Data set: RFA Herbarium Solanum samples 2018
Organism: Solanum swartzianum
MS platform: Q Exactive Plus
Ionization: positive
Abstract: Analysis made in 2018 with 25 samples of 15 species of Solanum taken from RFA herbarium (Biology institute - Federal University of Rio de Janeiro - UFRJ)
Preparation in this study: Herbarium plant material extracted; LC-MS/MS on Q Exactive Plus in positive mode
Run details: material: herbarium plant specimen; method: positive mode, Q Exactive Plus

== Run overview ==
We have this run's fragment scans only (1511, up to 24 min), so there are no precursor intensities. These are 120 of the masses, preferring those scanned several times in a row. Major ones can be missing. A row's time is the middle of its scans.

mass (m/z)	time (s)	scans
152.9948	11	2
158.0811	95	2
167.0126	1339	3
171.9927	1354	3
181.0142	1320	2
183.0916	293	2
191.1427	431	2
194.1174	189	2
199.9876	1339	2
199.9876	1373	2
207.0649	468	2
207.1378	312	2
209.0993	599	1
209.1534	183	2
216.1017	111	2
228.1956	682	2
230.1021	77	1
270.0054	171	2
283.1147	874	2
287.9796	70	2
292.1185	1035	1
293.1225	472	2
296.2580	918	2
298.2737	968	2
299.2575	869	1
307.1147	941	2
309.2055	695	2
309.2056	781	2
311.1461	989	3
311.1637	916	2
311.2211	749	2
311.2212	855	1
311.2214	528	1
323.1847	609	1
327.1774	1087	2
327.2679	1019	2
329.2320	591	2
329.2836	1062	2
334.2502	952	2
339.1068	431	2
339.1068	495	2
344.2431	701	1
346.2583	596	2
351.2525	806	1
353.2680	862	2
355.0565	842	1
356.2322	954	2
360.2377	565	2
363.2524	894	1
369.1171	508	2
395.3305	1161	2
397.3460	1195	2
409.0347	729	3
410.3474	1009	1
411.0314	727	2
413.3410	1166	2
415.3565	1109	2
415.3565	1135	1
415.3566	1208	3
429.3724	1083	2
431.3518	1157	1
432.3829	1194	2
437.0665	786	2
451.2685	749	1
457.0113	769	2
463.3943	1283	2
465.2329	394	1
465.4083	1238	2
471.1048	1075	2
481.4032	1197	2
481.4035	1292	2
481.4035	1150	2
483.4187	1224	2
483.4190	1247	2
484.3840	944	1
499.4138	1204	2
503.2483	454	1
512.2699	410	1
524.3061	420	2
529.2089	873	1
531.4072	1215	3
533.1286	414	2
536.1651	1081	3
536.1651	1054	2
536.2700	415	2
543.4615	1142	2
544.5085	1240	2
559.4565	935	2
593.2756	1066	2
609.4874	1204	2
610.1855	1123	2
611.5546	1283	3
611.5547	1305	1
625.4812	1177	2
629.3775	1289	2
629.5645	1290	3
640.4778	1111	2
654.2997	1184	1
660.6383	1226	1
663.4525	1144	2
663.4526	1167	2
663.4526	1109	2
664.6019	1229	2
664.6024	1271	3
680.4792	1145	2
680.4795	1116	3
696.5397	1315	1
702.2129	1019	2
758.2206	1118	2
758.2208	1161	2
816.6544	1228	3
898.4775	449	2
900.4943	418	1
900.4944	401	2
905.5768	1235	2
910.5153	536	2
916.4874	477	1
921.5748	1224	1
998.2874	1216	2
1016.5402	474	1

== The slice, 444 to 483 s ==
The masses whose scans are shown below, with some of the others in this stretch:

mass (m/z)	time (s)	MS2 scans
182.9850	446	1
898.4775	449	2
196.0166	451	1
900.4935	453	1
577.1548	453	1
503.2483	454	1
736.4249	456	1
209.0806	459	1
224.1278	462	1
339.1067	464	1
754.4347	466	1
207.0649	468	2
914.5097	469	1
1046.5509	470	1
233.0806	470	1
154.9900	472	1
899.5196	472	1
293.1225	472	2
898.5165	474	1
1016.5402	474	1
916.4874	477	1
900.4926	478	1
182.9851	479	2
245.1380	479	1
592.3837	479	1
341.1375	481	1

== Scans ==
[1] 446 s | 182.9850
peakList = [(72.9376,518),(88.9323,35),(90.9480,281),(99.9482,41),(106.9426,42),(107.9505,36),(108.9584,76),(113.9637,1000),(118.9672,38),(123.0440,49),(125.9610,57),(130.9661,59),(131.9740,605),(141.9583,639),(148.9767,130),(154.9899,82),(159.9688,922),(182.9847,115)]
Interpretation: Reads as inorganic or metal-containing ion.

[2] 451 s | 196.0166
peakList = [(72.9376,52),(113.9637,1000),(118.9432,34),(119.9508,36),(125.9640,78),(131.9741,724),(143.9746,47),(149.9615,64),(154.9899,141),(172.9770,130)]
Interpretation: Reads as inorganic or metal-containing ion.

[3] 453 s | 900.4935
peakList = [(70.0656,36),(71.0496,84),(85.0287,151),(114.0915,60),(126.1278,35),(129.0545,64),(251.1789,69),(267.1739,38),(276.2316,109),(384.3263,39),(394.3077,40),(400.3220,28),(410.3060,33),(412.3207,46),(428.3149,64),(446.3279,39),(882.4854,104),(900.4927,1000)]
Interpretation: Ion formula probably C45H74NO17+.
Ranked candidates: CC1OC(OC2C(CO)OC(OC3CCC4(C)C(=CCC5C4CC(O)C4(C)C5CC5OC6(CCC(CO)CN6)C(C)C54)C3)C(OC3OC(C)C(O)C(O)C3O)C2O)C(O)C(O)C1O as [M+H]+ (6%); C=C1CCC2(OC1)OC1CC3C4CC=C5CC(OC6OC(CO)C(OC7OC(CO)C(O)C(O)C7O)C(O)C6OC6OC(C)C(O)C(O)C6O)CCC5(C)C4CCC3(C)C1C2C as [M+NH4]+ (4%); CC1OC(OC2C(OC3CCC4(C)C(=CCC5C4CC(O)C4(C)C5CC5OC6(CCC(CO)CN6)C(C)C54)C3)OC(CO)C(O)C2OC2OC(C)C(O)C(O)C2O)C(O)C(O)C1O as [M+H]+ (3%); not listed (87%)

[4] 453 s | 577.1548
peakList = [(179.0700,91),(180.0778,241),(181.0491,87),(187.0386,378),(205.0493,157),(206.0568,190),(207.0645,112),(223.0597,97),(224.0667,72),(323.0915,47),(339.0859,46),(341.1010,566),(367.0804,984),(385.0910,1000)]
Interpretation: Assigned product ions: 385.0910 C20H17O8+, 367.0804 C20H15O7+, 341.1010 C19H17O6+, 187.0386 C11H7O3+. Likely formula C27H28O14 ([M+H]+, ion C27H29O14+).

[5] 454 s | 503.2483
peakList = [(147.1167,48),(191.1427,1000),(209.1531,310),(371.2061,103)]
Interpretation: Fragments: 371.2061 C19H31O7+, 209.1531 C13H21O2+, 191.1427 C13H19O+, 147.1167 C11H15+. Likely formula C24H38O11 ([M+H]+, ion C24H39O11+).
Ranked candidates for C24H38O11 [M+H]+: CC1=C(C=CC(C)OC2OC(COC3OCC(O)C(O)C3O)C(O)C(O)C2O)C(C)(C)CC(=O)C1 (20%); CC1=C(C=CC(C)OC2OC(CO)C(O)C(O)C2OC2OCC(O)(CO)C2O)C(C)(C)CC(=O)C1 (6%); CC1=CC(=O)CC(C)(C)C1C=CC(C)OC1OC(COC2OC(CO)C(O)C2O)C(O)C(O)C1O (3%); not listed (71%)

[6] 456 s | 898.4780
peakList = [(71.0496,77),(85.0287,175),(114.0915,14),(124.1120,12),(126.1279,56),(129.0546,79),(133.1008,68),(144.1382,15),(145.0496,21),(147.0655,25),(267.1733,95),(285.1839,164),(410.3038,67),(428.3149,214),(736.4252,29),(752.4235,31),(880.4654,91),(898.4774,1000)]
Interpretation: Fragment formulas: 428.3149 C27H42NO3+, 285.1839 C19H25O2+, 267.1733 C19H23O+, 85.0287 C4H5O2+. Likely formula C45H71NO17 ([M+H]+, ion C45H72NO17+).
Ranked candidates for C45H71NO17 [M+H]+: CC1CCC2(NC1)OC1CC3C4C(=O)C=C5CC(OC6OC(CO)C(O)C(OC7OC(CO)C(O)C(O)C7O)C6OC6OC(C)C(O)C(O)C6O)CCC5(C)C4CCC3(C)C1C2C (in silico) (15%); not listed (85%)

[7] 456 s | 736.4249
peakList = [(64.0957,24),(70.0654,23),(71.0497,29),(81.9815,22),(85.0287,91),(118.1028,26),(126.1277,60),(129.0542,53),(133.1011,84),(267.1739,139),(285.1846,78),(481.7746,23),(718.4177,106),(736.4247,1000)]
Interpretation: Assigned ions: 285.1846 C19H25O2+, 267.1739 C19H23O+, 133.1011 C10H13+, 129.0542 C6H9O3+, 126.1277 C8H16N+, 85.0287 C4H5O2+. Ion formula probably C39H62NO12+.

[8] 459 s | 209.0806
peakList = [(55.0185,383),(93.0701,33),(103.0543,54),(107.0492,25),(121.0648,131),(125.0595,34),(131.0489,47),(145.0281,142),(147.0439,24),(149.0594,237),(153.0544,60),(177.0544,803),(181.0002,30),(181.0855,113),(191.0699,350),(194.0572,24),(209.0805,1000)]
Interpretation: Assigned product ions: 191.0699 C11H11O3+, 177.0544 C10H9O3+, 55.0185 C3H3O+. [M+H]+ of C11H12O4, probably Sinapaldehyde, COc1cc(C=CC=O)cc(OC)c1O.
Ranked candidates for C11H12O4 [M+H]+: Sinapaldehyde, COc1cc(C=CC=O)cc(OC)c1O (77%); not listed (23%)

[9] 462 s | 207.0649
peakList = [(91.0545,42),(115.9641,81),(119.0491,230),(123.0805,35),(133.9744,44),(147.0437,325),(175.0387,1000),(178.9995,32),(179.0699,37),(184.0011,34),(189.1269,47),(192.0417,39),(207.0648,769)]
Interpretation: Fragment formulas: 175.0387 C10H7O3+, 147.0437 C9H7O2+, 119.0491 C8H7O+, 91.0545 C7H7+. Ion formula C11H11O4+; adduct and structure open.

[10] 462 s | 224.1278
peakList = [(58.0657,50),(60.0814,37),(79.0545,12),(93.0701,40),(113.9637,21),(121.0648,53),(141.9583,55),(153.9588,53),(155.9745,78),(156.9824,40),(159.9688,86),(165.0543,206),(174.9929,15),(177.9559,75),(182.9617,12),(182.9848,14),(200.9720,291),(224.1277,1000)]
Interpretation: Peaks explained: 165.0543 C9H9O3+, 121.0648 C8H9O+, 93.0701 C7H9+, 79.0545 C6H7+, 60.0814 C3H10N+, 58.0657 C3H8N+. Ion formula probably C12H18NO3+.

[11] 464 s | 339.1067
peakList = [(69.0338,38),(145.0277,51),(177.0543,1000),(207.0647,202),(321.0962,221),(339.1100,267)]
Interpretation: Fragment formulas: 321.0962 C16H17O7+, 207.0647 C11H11O4+, 177.0543 C10H9O3+, 145.0277 C9H5O2+. Ion formula C16H19O8+; adduct and structure open.

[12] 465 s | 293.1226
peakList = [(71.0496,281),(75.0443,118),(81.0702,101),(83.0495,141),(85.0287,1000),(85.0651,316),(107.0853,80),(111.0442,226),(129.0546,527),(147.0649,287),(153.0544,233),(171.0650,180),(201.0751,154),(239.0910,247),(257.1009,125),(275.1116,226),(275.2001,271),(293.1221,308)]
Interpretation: Fragment formulas: 239.0910 C12H15O5+, 147.0649 C6H11O4+, 129.0546 C6H9O3+, 85.0651 C5H9O+, 85.0287 C4H5O2+, 71.0496 C4H7O+. Ion formula C12H21O8+; adduct and structure open.

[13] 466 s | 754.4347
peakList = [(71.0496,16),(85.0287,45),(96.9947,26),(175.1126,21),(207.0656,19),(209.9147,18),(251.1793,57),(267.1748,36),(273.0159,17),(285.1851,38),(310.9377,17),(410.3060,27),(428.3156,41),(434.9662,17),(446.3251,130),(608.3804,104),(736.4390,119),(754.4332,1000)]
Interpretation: Small ions: 85.0287 C4H5O2+.

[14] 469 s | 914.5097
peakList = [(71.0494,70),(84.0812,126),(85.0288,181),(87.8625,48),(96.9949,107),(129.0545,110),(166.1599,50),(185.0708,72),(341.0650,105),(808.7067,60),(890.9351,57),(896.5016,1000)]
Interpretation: Fragment formulas: 896.5016 C46H74NO16+, 129.0545 C6H9O3+, 85.0288 C4H5O2+, 84.0812 C5H10N+. Likely formula C46H75NO17 ([M+H]+, ion C46H76NO17+). Likely class: Steroids and steroid derivatives.

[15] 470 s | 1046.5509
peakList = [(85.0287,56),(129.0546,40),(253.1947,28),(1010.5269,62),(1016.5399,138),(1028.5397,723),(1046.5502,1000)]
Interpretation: Assigned ions: 1028.5397 C51H82NO20+, 1016.5399 C50H82NO20+, 129.0546 C6H9O3+, 85.0287 C4H5O2+. Likely formula C51H83NO21 ([M+H]+, ion C51H84NO21+). Likely class: Steroids and steroid derivatives.
Ranked candidates for C51H83NO21 [M+H]+: Solaradixine, CC1CCC2(NC1)OC1CC3C4CC=C5CC(OC6OC(CO)C(O)C(OC7OC(CO)C(O)C(O)C7OC7OC(CO)C(O)C(O)C7O)C6OC6OC(C)C(O)C(O)C6O)CCC5(C)C4CCC3(C)C1C2C (14%); not listed (86%)

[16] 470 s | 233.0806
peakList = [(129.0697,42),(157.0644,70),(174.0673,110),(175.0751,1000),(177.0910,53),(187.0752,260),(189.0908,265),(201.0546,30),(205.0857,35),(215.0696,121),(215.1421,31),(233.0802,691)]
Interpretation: Assigned ions: 215.0696 C13H11O3+, 189.0908 C12H13O2+, 187.0752 C12H11O2+, 177.0910 C11H13O2+, 175.0751 C11H11O2+, 157.0644 C11H9O+. Likely formula C13H12O4 ([M+H]+, ion C13H13O4+).

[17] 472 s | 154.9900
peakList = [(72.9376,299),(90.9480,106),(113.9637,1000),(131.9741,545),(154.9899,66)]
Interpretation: Reads as inorganic or metal-containing ion.

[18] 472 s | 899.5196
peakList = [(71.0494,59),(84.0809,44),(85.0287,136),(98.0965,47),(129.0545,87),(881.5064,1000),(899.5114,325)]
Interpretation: Small ions: 129.0545 C6H9O3+, 85.0287 C4H5O2+, 71.0494 C4H7O+.

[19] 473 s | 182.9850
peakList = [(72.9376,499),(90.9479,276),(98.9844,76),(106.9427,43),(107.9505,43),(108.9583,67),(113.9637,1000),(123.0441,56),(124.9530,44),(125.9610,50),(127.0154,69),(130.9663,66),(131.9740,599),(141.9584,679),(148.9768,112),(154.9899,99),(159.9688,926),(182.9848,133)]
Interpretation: Reads as inorganic or metal-containing ion.

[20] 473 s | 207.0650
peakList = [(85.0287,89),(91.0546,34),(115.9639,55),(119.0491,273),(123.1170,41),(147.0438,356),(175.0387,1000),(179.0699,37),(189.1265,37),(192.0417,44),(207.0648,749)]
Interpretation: Losses: CH4O (methanol) to 175.0387. Marker ions: 147.0438 coumaroyl acylium. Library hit: Sinapic acid; C11H12O5; [M+H-H2O]+; COc1cc(C=CC(=O)O)cc(OC)c1O.

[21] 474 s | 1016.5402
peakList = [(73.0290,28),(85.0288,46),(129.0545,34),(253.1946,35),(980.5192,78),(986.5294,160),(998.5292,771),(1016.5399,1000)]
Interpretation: Losses from the precursor: H2O to 998.5292, CH2O to 986.5294, 2 H2O to 980.5192. Small ions: 85.0288 C4H5O2+.

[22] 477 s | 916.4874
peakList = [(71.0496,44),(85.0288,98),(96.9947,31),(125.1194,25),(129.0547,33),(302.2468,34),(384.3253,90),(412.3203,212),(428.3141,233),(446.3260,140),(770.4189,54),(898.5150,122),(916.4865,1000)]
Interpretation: Small ions: 129.0547 C6H9O3+, 85.0288 C4H5O2+.

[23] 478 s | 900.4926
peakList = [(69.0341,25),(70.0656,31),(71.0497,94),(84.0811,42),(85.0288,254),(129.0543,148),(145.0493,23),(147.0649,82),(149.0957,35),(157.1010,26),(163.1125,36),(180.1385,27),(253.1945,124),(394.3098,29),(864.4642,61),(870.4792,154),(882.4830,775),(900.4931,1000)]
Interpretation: Assigned ions: 882.4830 C45H72NO16+, 253.1945 C19H25+, 147.0649 C6H11O4+, 129.0543 C6H9O3+, 85.0288 C4H5O2+, 71.0497 C4H7O+. [M+H]+ of C45H73NO17; a weak lead is CC1CNC2(OC3CC4C5CC=C6CC(OC7OC(CO)C(O)C(OC8OC(CO)C(O)C(O)C8O)C7OC7OC(C)C(O)C(O)C7O)CCC6(C)C5CCC4(C)C3C2C)C(O)C1 or something close to it.

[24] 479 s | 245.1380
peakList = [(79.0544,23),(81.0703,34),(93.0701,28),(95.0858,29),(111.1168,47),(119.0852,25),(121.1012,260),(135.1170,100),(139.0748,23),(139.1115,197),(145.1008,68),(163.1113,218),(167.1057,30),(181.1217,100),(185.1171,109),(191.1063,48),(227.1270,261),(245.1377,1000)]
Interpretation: Fragment formulas: 227.1270 C12H19O4+, 185.1171 C10H17O3+, 181.1217 C11H17O2+, 163.1113 C11H15O+, 139.1115 C9H15O+, 121.1012 C9H13+. Likely formula C12H20O5 ([M+H]+, ion C12H21O5+).
Ranked candidates for C12H20O5 [M+H]+: Pandangolide 1a, CC1CCCCCC(O)C(=O)C(O)CC(=O)O1 (9%); 6-[5-(carboxymethyl)oxolan-2-yl]hexanoic acid, O=C(O)CCCCCC1CCC(CC(=O)O)O1 (5%); O=C(O)CCCCCCCC1OC(=O)CC1O (3%); not listed (83%)

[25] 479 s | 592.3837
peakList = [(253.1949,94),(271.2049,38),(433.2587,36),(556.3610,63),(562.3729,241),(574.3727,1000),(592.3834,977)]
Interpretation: Peaks explained: 574.3727 C33H52NO7+, 562.3729 C32H52NO7+. Ion formula C33H54NO8+; adduct and structure open. Likely class: Steroids and steroid derivatives.

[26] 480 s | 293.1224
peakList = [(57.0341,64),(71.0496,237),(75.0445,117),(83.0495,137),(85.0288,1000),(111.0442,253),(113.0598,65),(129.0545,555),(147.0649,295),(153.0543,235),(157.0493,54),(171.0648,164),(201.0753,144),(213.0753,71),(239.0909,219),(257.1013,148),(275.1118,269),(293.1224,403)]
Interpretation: Peaks explained: 275.1118 C12H19O7+, 147.0649 C6H11O4+, 129.0545 C6H9O3+, 85.0288 C4H5O2+. Ion formula C12H21O8+; adduct and structure open.

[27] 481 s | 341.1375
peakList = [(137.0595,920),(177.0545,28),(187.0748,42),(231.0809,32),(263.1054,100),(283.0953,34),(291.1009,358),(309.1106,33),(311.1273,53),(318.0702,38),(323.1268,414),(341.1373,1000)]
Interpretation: Fragments: 323.1268 C20H19O4+, 311.1273 C19H19O4+, 291.1009 C19H15O3+, 263.1054 C18H15O2+, 187.0748 C12H11O2+, 137.0595 C8H9O2+. Ion formula C20H21O5+; adduct and structure open.
Ranked candidates for C20H22O6 [M+H-H2O]+: pinoresinol, COc1cc(C2OCC3C(c4ccc(O)c(OC)c4)OCC23)ccc1O (35%); Dehydrodiconiferyl alcohol, COc1cc(C2Oc3c(OC)cc(C=CCO)cc3C2CO)ccc1O (3%); not listed (62%)

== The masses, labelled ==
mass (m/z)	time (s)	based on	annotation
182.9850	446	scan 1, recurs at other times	probably an inorganic or metal-containing ion (perhaps background, or a peak's tail)
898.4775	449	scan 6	probably C45H71NO17 [M+H]+
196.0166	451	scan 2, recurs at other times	probably an inorganic or metal-containing ion (perhaps background, or a peak's tail)
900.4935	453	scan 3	tentatively C45H74NO17+
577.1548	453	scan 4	probably C27H28O14 [M+H]+
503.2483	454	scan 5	probably C24H38O11 [M+H]+
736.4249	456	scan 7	tentatively C39H62NO12+
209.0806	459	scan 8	likely Sinapaldehyde, C11H12O4 [M+H]+
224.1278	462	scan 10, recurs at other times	tentatively C12H18NO3+ (perhaps background, or a peak's tail)
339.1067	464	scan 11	C16H19O8+
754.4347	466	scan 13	not assigned
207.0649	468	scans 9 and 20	putatively Sinapic acid, C11H12O5 [M+H-H2O]+
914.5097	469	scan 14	probably C46H75NO17 [M+H]+
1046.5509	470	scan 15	probably C51H83NO21 [M+H]+
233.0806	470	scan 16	probably C13H12O4 [M+H]+
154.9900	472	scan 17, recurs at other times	probably an inorganic or metal-containing ion (perhaps background, or a peak's tail)
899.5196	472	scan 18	not assigned
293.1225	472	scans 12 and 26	C12H21O8+
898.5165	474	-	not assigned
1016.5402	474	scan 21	not assigned
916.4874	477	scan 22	not assigned
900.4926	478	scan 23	tentatively CC1CNC2(OC3CC4C5CC=C6CC(OC7OC(CO)C(O)C(OC8OC(CO)C(O)C(O)C8O)C7OC7OC(C)C(O)C(O)C7O)CCC6(C)C5CCC4(C)C3C2C)C(O)C1 or an isomer, C45H73NO17 [M+H]+
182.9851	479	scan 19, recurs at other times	probably an inorganic or metal-containing ion (perhaps background, or a peak's tail)
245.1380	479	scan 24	probably C12H20O5 [M+H]+
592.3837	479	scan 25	C33H54NO8+
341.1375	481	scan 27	C20H21O5+